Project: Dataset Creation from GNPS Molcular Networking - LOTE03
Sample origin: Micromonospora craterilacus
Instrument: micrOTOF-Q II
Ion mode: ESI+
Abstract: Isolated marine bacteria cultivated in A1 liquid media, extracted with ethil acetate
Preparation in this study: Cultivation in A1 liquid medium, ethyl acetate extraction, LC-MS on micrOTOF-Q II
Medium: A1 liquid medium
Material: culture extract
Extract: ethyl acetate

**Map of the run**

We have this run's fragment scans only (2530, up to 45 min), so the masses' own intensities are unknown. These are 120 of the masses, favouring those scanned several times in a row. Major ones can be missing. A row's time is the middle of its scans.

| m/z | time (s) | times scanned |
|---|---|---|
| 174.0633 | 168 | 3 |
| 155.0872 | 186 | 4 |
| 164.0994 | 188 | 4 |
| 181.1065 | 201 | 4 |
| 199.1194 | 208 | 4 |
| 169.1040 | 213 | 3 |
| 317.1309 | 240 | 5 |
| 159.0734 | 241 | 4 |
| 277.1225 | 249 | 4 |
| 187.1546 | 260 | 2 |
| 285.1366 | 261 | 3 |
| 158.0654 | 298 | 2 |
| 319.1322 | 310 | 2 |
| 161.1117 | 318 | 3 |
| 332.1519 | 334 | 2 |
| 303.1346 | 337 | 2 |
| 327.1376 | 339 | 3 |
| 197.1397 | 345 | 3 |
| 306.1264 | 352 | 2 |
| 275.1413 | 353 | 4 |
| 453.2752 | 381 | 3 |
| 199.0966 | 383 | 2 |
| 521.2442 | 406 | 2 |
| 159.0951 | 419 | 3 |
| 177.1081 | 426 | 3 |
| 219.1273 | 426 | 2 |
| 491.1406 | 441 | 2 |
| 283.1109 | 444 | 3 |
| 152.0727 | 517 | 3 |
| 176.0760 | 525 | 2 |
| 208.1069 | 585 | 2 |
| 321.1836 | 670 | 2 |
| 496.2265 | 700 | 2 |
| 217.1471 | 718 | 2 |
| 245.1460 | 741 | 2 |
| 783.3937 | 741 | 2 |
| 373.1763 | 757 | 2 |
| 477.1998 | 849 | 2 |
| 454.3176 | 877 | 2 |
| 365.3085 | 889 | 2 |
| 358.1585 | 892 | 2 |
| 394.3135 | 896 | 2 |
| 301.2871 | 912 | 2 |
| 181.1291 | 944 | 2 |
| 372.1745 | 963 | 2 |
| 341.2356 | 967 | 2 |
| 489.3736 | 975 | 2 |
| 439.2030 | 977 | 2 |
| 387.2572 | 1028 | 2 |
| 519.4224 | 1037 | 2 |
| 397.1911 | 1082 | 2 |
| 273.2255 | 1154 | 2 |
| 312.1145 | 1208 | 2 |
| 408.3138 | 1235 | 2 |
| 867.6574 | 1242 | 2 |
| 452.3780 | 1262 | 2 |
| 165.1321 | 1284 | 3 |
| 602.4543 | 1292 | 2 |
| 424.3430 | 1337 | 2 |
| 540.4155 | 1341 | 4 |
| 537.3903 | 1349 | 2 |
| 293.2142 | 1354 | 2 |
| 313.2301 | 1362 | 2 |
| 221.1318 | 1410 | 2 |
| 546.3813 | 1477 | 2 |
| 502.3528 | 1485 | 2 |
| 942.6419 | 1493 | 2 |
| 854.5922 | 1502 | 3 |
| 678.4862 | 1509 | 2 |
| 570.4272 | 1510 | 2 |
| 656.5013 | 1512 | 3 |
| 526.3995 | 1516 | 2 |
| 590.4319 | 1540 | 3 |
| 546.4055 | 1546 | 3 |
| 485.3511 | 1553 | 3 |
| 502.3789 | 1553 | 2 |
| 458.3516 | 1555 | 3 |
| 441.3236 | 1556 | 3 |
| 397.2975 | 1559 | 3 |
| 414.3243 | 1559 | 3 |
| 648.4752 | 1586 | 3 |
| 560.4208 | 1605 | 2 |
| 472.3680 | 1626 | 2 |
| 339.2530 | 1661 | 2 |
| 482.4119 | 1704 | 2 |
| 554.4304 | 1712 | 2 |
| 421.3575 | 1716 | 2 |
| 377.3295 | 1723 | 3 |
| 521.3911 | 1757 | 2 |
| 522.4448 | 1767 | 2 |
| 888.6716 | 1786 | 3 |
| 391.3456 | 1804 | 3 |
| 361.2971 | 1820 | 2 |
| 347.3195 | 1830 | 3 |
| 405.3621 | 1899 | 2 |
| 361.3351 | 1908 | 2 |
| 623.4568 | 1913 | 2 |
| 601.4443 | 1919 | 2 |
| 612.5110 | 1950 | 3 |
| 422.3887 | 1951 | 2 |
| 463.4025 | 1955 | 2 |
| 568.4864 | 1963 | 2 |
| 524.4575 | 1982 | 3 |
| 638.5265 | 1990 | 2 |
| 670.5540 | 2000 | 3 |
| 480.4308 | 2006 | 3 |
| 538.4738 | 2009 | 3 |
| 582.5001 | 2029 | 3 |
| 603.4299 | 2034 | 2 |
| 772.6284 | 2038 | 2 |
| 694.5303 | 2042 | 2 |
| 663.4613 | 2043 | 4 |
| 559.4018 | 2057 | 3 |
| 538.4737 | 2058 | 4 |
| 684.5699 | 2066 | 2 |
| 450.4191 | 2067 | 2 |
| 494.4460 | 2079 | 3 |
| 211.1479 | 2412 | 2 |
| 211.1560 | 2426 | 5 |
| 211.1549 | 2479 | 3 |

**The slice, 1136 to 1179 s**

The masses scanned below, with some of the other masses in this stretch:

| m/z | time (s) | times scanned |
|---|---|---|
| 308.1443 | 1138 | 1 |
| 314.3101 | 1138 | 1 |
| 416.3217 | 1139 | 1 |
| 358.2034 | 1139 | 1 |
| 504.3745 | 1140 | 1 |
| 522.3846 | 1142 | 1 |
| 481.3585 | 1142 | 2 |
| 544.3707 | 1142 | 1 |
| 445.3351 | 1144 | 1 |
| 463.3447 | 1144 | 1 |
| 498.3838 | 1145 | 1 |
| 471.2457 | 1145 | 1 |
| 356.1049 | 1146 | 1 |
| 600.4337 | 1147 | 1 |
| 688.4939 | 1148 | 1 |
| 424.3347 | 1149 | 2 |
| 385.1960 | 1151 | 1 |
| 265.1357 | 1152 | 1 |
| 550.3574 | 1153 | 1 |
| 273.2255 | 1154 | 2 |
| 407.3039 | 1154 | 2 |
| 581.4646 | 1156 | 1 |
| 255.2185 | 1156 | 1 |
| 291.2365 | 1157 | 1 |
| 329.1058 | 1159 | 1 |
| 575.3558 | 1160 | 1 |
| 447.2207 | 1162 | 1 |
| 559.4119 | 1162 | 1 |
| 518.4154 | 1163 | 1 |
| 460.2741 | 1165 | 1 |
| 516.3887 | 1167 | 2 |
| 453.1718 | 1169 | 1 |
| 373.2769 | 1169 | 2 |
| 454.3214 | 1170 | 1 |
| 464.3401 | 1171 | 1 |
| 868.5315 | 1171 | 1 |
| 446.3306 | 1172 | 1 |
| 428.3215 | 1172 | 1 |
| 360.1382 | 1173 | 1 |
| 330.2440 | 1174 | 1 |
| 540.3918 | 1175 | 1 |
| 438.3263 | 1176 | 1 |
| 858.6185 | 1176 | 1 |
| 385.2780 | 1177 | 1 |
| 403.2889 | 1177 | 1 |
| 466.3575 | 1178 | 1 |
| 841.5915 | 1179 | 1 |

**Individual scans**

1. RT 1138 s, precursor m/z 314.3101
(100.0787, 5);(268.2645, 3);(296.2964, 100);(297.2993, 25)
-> Precursor loses H2O to 296.2964. Formula candidates: C19H40NO2+ 0.52. Top candidate: [M+H]+ of C19H39NO2.

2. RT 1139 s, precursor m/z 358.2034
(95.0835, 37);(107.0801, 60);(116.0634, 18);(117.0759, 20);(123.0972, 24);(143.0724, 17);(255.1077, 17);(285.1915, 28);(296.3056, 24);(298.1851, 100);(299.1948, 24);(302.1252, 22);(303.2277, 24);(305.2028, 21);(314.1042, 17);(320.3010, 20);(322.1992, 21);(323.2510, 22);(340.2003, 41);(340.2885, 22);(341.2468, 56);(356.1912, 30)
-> Fragments with one fitting formula: 107.0801 C3H11N2O2+.

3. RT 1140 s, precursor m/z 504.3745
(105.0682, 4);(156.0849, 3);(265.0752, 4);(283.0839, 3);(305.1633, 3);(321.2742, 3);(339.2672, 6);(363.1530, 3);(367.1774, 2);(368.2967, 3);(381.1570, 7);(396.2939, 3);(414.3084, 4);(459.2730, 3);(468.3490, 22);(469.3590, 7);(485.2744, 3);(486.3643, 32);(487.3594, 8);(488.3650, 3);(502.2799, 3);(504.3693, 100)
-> Ion formula probably C30H50NO5+.

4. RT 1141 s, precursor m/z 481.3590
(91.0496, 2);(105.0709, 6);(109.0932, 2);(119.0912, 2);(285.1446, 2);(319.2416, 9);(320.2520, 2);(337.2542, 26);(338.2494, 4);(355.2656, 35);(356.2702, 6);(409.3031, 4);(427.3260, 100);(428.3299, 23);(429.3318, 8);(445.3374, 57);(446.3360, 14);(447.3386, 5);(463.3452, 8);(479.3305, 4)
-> Ion C28H49O6+, likely [M+H]+ of C28H48O6; structure open.

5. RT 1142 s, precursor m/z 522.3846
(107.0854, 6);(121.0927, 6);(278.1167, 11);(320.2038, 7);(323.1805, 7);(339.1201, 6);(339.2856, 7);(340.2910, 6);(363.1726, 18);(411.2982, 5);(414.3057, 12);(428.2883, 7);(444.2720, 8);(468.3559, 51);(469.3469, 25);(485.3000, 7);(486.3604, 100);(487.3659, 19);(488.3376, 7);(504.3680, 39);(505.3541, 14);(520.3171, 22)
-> Ion formula probably C30H52NO6+. Another ion of the same compound would help confirm this.

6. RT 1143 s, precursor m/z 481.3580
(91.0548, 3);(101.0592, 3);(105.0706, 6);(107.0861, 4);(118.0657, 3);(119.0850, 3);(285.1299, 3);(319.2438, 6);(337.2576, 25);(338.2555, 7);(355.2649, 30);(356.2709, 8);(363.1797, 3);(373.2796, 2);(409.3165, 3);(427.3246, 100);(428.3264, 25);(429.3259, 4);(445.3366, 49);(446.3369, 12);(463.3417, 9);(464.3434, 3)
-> Ion C28H49O6+, likely [M+H]+ of C28H48O6; structure open. Estimated probability 0.71.
Annotated peaks:
- 105.0706 = C8H9+
- 337.2576 = C17H37O6+
- 427.3246 = C28H43O3+ (loss of 3 H2O)
- 429.3259 = C24H45O6+ (loss of C4H4)
- 445.3366 = C28H45O4+ (loss of 2 H2O)
- 463.3417 = C28H47O5+ (loss of H2O)

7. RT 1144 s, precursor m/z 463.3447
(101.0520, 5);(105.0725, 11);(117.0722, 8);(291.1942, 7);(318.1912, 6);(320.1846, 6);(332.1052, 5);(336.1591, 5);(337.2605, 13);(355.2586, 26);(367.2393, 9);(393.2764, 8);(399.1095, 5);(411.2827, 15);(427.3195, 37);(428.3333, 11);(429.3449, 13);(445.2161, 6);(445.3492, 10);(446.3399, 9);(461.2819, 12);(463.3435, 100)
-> Ion formula probably C28H47O5+.

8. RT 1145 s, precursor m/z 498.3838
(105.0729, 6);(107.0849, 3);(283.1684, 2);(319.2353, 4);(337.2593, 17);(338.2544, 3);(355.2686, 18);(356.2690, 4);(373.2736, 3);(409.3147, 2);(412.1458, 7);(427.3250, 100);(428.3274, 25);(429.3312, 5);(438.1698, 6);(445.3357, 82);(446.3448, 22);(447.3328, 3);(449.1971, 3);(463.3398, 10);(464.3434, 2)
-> Elutes with scan 4, and together they fit one molecule, C28H48O6, as [M+H]+ there and [M+NH4]+ here. That would make the ion C28H52NO6+.
Annotated peaks:
- 337.2593 = C17H37O6+
- 427.3250 = C28H43O3+
- 445.3357 = C28H45O4+ (loss of 2 H2O + NH3)
- 446.3448 = C24H48NO6+ (loss of C4H4)
- 463.3398 = C28H47O5+ (loss of H2O + NH3)

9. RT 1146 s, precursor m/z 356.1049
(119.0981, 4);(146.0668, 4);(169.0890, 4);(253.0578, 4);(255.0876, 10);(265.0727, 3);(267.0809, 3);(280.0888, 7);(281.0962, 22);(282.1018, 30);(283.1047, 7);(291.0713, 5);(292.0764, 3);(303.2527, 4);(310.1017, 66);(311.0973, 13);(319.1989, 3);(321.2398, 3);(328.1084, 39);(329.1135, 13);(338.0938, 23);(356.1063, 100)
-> Ion C21H14N3O3+, likely [M+H]+ of C21H13N3O3; structure open.

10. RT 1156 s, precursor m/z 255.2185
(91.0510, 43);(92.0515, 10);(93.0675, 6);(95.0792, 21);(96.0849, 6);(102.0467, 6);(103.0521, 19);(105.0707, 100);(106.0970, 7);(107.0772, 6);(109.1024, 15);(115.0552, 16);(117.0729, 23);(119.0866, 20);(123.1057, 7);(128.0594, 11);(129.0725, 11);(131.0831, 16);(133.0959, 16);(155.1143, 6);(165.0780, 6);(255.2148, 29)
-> Fragments with one fitting formula: 106.0970 C3H12N3O+.

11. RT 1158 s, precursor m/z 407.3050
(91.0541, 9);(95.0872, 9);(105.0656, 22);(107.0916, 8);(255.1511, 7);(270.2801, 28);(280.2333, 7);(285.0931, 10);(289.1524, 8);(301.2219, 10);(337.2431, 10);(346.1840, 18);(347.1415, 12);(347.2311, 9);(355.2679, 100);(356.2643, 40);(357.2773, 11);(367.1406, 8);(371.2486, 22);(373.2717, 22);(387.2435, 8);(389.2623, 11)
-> Fragments with one fitting formula: 95.0872 C7H11+.

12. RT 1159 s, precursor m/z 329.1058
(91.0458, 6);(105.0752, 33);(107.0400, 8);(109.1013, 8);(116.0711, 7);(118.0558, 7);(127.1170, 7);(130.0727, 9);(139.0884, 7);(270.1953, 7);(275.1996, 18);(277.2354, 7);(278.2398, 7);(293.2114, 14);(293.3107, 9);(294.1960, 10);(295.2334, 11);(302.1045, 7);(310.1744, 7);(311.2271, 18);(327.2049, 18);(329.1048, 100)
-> Fragments with one fitting formula: 139.0884 C7H11N2O+, 116.0711 C5H10NO2+.

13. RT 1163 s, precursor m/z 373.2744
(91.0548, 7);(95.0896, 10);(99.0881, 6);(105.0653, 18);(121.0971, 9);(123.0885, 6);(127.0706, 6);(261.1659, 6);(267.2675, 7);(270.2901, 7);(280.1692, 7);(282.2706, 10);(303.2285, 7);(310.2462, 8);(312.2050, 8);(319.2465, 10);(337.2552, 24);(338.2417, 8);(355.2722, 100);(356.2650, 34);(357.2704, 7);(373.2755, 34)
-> Ion formula probably C24H37O3+. A better scan would help confirm this. Some main peaks are unassigned, so the spectrum may be mixed.

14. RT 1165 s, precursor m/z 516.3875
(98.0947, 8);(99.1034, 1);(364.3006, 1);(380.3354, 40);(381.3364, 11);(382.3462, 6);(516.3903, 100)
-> Ion formula probably C35H50NO2+. Estimated probability 0.86.
Annotated peaks:
- 98.0947 = C6H12N+
- 380.3354 = C27H42N+
- 382.3462 = C27H44N+
- 516.3903 = C35H50NO2+ precursor
Ranked candidates for C35H49NO2 [M+H]+:
- CC1CCC2C(C)C3C(CC4C5CC=C6CC(OC(=O)Cc7ccccc7)CCC6(C)C5CCC43C)N2C1 (in silico) (0.08)
- CC1CCC2C(C)C3CCC4C(CC5C4CC=C4CC(OC(=O)Cc6ccccc6)CCC45C)C3CN2C1 (in silico) (0.06)
- not listed (0.86)

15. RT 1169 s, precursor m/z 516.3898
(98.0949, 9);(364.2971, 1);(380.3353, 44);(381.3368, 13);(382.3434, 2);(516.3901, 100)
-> Ion formula probably C35H50NO2+. Estimated probability 0.86.
Annotated peaks:
- 98.0949 = C6H12N+
- 380.3353 = C27H42N+
- 382.3434 = C27H44N+
- 516.3901 = C35H50NO2+ precursor
Ranked candidates for C35H49NO2 [M+H]+:
- CC1CCC2C(C)C3C(CC4C5CC=C6CC(OC(=O)Cc7ccccc7)CCC6(C)C5CCC43C)N2C1 (in silico) (0.08)
- CC1CCC2C(C)C3CCC4C(CC5C4CC=C4CC(OC(=O)Cc6ccccc6)CCC45C)C3CN2C1 (in silico) (0.06)
- not listed (0.86)

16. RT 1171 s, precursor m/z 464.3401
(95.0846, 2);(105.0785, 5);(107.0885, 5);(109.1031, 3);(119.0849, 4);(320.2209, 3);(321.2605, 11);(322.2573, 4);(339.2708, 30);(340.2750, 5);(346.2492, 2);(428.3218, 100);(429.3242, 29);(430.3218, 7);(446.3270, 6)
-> Composition C27H46NO5+; not identified further.

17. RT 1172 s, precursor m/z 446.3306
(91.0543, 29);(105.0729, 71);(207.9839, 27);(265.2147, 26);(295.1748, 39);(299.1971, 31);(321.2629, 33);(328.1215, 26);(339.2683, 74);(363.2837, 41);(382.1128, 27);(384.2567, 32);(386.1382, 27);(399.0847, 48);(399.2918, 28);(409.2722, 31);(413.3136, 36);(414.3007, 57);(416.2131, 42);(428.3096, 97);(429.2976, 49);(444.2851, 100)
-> Ion formula probably C27H44NO4+. A better scan would help confirm this. Some main peaks are unassigned, so the spectrum may be mixed.

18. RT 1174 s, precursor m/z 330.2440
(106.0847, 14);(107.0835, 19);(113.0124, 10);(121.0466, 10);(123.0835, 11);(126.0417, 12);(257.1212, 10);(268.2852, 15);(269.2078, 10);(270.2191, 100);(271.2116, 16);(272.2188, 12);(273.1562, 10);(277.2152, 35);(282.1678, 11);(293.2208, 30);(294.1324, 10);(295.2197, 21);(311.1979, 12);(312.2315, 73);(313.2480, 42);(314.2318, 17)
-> Ion formula probably C21H32NO2+.

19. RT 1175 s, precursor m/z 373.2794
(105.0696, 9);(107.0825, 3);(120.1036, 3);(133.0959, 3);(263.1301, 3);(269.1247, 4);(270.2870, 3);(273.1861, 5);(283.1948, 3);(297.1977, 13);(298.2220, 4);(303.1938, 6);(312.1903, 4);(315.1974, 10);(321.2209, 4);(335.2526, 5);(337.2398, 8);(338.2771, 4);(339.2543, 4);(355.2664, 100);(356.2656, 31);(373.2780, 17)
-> Ion formula probably C24H37O3+. A better scan would help confirm this. Estimated probability 0.81.
Annotated peaks:
- 105.0696 = C8H9+
- 273.1861 = C18H25O2+
- 303.1938 = C19H27O3+ (loss of C5H10)
- 315.1974 = C20H27O3+ (loss of C4H10)
- 321.2209 = C23H29O+
- 355.2664 = C24H35O2+ (loss of H2O)
- 373.2780 = C24H37O3+ precursor

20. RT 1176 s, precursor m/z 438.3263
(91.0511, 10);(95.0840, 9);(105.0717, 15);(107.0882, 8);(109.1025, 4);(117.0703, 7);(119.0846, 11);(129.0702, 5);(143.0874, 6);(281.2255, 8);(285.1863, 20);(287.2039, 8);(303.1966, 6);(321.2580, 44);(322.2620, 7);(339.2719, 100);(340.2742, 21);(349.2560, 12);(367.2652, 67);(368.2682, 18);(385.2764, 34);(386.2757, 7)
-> Ion formula probably C25H44NO5+. Estimated probability 0.57.
Annotated peaks:
- 95.0840 = C7H11+
- 105.0717 = C8H9+
- 109.1025 = C8H13+
- 117.0703 = C9H9+
- 119.0846 = C9H11+
- 129.0702 = C10H9+
- 143.0874 = C11H11+
- 321.2580 = C24H33+
- 339.2719 = C24H35O+
- 349.2560 = C25H33O+
- 367.2652 = C25H35O2+
- 385.2764 = C25H37O3+ (loss of 2 H2O + NH3)

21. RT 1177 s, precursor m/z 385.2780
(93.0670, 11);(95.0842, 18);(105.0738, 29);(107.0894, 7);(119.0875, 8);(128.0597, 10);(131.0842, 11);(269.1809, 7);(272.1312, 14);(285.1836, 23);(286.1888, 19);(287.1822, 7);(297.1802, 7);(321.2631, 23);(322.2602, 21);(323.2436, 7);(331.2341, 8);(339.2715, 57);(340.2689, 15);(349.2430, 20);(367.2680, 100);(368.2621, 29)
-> Precursor loses H2O to 367.2680, CH2O2 to 339.2715, CH2O2 + H2O to 321.2631.

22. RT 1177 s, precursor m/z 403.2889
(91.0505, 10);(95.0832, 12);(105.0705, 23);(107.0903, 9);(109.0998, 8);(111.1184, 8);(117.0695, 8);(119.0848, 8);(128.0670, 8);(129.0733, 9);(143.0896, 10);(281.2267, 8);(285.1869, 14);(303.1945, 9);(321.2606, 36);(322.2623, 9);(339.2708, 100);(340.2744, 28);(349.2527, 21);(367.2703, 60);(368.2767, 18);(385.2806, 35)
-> Precursor loses 3 H2O to 349.2527, CH2O2 + H2O to 339.2708. Fragments with one fitting formula: 111.1184 C8H15+.

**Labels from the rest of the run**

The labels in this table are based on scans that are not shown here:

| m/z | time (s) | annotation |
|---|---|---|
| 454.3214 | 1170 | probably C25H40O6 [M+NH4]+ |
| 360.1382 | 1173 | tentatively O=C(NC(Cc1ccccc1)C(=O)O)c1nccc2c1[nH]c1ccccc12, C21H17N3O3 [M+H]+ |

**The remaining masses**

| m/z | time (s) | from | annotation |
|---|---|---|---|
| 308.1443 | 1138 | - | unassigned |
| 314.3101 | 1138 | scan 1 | unassigned |
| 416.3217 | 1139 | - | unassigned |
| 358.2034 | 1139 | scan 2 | unassigned |
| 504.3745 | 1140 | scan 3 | tentatively C30H50NO5+ |
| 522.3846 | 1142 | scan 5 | tentatively C30H52NO6+ |
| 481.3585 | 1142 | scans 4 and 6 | probably C28H48O6 [M+H]+ |
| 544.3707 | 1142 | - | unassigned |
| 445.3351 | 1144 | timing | probably [M+H-2H2O]+ of the molecule that gives 481.3585 (C28H48O6) |
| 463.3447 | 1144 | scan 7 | tentatively C28H47O5+ |
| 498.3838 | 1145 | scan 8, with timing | probably [M+NH4]+ of the molecule that gives 481.3585 (C28H48O6) |
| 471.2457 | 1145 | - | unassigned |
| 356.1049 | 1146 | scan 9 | probably C21H13N3O3 [M+H]+ |
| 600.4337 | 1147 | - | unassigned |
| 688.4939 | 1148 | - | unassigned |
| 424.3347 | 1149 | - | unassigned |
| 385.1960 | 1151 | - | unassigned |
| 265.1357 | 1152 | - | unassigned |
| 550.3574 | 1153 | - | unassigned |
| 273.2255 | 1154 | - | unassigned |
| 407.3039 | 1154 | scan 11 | unassigned |
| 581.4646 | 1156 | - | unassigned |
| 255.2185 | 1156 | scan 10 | unassigned |
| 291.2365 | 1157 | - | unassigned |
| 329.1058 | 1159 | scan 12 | unassigned |
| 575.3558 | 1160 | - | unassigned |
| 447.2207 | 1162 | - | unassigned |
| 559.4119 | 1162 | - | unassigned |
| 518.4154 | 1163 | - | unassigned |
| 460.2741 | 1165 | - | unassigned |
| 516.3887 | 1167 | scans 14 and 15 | tentatively C35H50NO2+ |
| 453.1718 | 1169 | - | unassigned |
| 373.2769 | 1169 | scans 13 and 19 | tentatively C24H37O3+ (the spectrum may be mixed) |
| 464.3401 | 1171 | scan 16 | probably C27H46NO5+ |
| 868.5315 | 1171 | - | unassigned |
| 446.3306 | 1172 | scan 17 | tentatively C27H44NO4+ (the spectrum may be mixed) |
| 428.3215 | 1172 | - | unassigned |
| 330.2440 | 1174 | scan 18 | tentatively C21H32NO2+ |
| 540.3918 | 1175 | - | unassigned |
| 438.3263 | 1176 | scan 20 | tentatively C25H44NO5+ |
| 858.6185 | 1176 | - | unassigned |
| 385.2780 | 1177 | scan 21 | unassigned |
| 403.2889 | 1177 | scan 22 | unassigned |
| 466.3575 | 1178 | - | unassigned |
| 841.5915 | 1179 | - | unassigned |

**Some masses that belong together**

- At 1142 s, 3 masses probably come from one molecule, C28H48O6: 481.3585 [M+H]+, 498.3838 [M+NH4]+ and 445.3351 [M+H-2H2O]+.